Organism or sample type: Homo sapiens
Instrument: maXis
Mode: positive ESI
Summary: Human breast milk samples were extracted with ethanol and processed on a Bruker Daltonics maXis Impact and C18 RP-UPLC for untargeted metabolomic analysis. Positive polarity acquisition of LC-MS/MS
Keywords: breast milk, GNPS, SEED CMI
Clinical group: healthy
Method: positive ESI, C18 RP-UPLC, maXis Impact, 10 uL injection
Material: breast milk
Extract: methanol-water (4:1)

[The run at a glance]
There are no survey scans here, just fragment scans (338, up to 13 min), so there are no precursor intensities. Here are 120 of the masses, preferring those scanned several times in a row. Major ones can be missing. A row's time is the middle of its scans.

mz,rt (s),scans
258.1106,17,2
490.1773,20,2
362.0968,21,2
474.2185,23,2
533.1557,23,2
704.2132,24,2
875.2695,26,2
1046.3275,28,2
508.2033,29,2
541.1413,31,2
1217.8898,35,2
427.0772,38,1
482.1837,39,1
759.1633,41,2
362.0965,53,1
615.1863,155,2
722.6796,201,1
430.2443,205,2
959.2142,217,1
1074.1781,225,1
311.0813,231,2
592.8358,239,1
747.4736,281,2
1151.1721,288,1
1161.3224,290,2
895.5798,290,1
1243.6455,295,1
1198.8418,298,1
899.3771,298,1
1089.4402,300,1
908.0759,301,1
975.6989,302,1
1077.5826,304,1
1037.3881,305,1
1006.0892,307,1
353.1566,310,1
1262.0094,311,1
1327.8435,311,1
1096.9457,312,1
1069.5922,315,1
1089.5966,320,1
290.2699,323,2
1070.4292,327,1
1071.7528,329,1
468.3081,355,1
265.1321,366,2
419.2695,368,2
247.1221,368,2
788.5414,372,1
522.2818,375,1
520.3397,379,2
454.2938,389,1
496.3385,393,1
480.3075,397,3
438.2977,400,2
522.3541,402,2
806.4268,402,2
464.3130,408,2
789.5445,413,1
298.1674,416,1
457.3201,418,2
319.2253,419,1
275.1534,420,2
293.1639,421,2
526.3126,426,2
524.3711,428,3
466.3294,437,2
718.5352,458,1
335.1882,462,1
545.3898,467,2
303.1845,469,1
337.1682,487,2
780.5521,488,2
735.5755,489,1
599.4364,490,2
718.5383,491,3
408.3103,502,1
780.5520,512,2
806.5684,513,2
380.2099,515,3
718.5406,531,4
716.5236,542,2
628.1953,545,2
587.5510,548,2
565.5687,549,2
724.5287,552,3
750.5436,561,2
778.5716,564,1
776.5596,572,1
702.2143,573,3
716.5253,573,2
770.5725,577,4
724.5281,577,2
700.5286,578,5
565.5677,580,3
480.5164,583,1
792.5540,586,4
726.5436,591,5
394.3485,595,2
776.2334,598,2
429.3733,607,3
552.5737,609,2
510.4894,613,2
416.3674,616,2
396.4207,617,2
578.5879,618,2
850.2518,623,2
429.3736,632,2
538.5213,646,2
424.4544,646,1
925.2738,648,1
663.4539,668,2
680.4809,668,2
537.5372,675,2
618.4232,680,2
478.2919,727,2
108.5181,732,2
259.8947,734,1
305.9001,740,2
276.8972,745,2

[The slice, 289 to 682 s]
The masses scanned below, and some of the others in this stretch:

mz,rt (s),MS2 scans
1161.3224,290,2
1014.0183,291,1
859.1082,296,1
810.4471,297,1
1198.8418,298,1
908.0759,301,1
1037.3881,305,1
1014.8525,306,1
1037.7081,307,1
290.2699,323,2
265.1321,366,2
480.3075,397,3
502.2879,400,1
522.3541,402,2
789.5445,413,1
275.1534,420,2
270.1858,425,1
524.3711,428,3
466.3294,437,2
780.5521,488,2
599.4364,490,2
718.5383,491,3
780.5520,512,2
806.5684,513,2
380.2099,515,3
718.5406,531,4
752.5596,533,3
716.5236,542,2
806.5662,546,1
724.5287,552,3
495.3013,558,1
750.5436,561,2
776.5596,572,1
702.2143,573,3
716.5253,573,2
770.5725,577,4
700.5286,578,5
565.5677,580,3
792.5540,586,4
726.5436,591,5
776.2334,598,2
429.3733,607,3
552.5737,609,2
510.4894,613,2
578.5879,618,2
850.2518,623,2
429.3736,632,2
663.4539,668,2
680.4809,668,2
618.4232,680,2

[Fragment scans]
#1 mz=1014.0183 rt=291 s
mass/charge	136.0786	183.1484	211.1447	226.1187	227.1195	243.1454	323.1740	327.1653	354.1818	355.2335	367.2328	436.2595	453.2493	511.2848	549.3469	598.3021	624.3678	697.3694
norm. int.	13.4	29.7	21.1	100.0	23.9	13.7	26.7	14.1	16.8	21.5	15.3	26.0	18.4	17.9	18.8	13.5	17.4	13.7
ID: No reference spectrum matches. No formula scored well.

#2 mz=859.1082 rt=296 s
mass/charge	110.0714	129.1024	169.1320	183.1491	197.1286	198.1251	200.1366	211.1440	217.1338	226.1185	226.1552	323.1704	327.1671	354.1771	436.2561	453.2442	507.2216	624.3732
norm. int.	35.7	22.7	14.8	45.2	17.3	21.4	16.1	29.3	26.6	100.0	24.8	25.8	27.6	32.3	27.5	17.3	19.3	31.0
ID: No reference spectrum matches. No formula scored well.

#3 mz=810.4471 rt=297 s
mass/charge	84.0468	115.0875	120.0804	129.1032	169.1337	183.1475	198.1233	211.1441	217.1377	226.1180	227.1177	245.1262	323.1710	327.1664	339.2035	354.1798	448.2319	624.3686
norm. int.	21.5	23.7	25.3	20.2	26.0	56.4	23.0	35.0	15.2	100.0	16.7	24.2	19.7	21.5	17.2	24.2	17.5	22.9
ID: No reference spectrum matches. No formula scored well. Low-mass fragments fit 129.1032 C6H13N2O+, 115.0875 C5H11N2O+.

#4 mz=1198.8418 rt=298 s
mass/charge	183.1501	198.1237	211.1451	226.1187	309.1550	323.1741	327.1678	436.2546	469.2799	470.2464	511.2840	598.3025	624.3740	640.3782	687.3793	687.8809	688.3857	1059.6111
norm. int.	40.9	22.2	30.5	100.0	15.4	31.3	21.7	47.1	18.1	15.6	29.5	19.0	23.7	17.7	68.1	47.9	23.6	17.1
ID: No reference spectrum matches. No formula scored well.

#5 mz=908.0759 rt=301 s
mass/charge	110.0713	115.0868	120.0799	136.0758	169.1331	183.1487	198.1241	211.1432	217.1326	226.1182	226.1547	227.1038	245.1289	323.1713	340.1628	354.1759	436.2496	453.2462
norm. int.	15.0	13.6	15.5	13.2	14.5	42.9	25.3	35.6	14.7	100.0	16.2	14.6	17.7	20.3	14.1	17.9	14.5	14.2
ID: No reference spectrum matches. No formula scored well. Low-mass fragments fit 115.0868 C5H11N2O+.

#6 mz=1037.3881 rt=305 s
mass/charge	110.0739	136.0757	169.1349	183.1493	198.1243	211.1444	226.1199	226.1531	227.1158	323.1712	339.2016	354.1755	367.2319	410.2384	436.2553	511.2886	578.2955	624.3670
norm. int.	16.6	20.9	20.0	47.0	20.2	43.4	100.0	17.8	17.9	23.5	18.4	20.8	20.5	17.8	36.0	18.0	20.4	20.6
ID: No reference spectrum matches. No formula scored well. Low-mass fragments fit 169.1349 C9H17N2O+.

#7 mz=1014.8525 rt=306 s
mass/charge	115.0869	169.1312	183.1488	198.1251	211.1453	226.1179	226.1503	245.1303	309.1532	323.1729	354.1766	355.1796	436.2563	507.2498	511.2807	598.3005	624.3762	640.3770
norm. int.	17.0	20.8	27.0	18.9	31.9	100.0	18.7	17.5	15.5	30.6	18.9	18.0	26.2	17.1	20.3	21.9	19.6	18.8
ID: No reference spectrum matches. No formula scored well. Low-mass fragments fit 115.0869 C5H11N2O+.

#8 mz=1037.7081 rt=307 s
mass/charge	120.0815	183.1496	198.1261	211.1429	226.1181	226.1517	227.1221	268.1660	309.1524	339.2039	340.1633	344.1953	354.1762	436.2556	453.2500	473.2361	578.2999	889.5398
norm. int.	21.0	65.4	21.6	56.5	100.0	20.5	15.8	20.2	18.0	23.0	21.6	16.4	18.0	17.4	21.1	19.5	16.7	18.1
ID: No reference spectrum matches. No formula scored well. Low-mass fragments fit 120.0815 C8H10N+.

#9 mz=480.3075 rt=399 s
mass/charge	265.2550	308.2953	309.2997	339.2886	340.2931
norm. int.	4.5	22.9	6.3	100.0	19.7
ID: LPE 18:1, C23H46NO7P, [M+H]+; lysophosphatidylethanolamine by its class-specific fragments.
Assigned peaks: 265.2550 = C18H33O+ | 308.2953 = C20H38NO+ | 339.2886 = C21H39O3+

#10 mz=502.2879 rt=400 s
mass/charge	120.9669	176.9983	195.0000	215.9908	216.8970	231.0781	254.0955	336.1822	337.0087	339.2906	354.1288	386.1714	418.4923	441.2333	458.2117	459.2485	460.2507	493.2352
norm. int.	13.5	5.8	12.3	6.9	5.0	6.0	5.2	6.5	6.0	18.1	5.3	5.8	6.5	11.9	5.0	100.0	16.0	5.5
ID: Appears at about the same time as scan 9, and the two masses fit one molecule, C23H46NO7P, as [M+H]+ there and [M+Na]+ here. Probably LPE 18:1, C23H46NO7P, as [M+Na]+. (p = 0.76).
Assigned peaks: 339.2906 = C21H39O3+ | 386.1714 = C16H30NNaO6P+ | 459.2485 = C21H41NaO7P+

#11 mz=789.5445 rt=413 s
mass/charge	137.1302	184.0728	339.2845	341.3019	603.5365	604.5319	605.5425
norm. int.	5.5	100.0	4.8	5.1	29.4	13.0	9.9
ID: Best ion formula, uncertain: C42H79NO10P+. The selected precursor is its M+1 isotope peak. (p = 0.64)

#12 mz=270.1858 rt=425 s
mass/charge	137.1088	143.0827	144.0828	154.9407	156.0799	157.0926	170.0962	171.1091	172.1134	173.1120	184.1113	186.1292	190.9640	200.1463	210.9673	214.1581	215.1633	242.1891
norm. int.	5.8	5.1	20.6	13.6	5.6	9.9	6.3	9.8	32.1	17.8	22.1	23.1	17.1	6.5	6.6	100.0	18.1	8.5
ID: Likely formula C18H23NO ([M+H]+, ion C18H24NO+). (p = 0.81).
Assigned peaks: 156.0799 = C11H10N+ | 170.0962 = C12H12N+ | 172.1134 = C12H14N+ | 184.1113 = C13H14N+ | 186.1292 = C13H16N+ | 214.1581 = C15H20N+ | 242.1891 = C17H24N+

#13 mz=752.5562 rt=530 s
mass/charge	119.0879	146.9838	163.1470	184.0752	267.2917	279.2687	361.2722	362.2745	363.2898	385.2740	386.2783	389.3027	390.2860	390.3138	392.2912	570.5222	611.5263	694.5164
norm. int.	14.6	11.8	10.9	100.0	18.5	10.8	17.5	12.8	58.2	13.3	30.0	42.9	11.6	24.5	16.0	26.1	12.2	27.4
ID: Best ion formula, uncertain: C43H79NO7P+.
Assigned peaks: 146.9838 = C4H4O4P+ | 163.1470 = C12H19+ | 184.0752 = C12H10NO+ | 279.2687 = C19H35O+ | 361.2722 = C23H37O3+ | 363.2898 = C23H39O3+ | 389.3027 = C25H41O3+ | 392.2912 = C20H43NO4P+ | 694.5164 = C40H73NO6P+

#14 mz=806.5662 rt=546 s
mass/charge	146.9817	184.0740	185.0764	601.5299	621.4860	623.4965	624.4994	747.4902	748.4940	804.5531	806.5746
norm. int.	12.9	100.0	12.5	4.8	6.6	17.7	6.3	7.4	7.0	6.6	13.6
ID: Likely formula C46H80NO8P ([M+H]+, ion C46H81NO8P+). (p = 0.89). Likely class: Glycerophospholipids.
Assigned peaks: 184.0740 = C5H15NO4P+ | 601.5299 = C36H74O4P+ | 748.4940 = C42H71NO8P+ | 806.5746 = C46H81NO8P+ precursor

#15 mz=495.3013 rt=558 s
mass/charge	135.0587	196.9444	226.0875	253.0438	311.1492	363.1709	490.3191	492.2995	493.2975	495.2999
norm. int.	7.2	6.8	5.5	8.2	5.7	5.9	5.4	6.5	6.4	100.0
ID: Best ion formula, uncertain: C33H39N2O2+. A better scan would help confirm this.

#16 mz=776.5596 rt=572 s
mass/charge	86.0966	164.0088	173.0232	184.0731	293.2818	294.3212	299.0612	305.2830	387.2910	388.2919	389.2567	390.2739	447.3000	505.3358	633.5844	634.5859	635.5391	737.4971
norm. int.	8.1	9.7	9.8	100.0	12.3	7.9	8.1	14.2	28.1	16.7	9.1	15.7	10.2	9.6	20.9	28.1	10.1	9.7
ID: Best ion formula, uncertain: C45H79NO7P+. (p = 0.76).
Assigned peaks: 86.0966 = C5H12N+ | 184.0731 = C5H15NO4P+ | 305.2830 = C21H37O+ | 387.2910 = C25H39O3+ | 447.3000 = C27H44O3P+ | 633.5844 = C41H77O4+

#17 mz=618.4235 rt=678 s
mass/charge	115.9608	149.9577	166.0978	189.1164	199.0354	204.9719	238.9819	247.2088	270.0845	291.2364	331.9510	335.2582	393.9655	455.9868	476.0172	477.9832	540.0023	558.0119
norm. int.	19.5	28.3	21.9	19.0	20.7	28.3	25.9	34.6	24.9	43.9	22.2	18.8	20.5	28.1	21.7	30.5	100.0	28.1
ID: Best ion formula, uncertain: C32H60NO10+. The call may need more than this one scan. Much of the strong signal is not assigned to this ion.

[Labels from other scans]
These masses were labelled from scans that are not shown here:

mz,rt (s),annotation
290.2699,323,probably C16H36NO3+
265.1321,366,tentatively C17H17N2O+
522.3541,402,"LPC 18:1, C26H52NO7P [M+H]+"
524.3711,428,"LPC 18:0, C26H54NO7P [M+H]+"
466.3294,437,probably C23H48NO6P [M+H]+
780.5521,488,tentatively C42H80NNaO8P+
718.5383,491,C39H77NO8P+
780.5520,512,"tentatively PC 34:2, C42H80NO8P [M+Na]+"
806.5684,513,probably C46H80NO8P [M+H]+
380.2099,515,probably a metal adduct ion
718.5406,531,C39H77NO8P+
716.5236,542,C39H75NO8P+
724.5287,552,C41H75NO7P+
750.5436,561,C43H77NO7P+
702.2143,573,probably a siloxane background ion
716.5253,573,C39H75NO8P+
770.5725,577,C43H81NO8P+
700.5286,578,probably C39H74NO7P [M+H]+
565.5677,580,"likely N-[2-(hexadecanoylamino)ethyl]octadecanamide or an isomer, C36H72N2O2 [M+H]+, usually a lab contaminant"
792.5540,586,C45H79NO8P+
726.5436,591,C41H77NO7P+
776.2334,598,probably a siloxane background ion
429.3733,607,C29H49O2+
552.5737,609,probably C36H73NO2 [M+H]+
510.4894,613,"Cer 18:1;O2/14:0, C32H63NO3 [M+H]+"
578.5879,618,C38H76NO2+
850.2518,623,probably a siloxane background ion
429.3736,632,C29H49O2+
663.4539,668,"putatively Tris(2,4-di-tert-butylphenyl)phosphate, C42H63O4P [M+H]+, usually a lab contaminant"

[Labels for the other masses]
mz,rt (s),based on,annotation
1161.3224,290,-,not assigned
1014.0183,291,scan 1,not assigned
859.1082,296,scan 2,not assigned
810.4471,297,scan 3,not assigned
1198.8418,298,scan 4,not assigned
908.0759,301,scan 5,not assigned
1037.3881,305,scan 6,not assigned
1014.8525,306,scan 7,not assigned
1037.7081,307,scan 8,not assigned
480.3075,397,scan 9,"LPE 18:1, C23H46NO7P [M+H]+"
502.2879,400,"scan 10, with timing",probably [M+Na]+ of the molecule that gives 480.3075 (LPE 18:1)
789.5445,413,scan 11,perhaps an isotope peak of C42H79NO10P+
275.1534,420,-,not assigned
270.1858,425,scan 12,probably C18H23NO [M+H]+
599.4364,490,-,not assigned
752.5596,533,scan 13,tentatively C43H79NO7P+
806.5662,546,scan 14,probably C46H80NO8P [M+H]+
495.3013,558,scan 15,tentatively C33H39N2O2+
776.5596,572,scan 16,tentatively C45H79NO7P+
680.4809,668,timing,"probably [M+NH4]+ of the molecule that gives 663.4539 (putatively Tris(2,4-di-tert-butylphenyl)phosphate), usually a lab contaminant"
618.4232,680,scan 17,tentatively C32H60NO10+ (the spectrum may be mixed)

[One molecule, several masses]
- At 397 s, 2 masses probably come from one molecule, LPE 18:1 (C23H46NO7P): 480.3075 [M+H]+ and 502.2879 [M+Na]+.
- At 668 s, 2 masses probably come from one molecule, putatively Tris(2,4-di-tert-butylphenyl)phosphate (C42H63O4P), usually a lab contaminant: 663.4539 [M+H]+ and 680.4809 [M+NH4]+.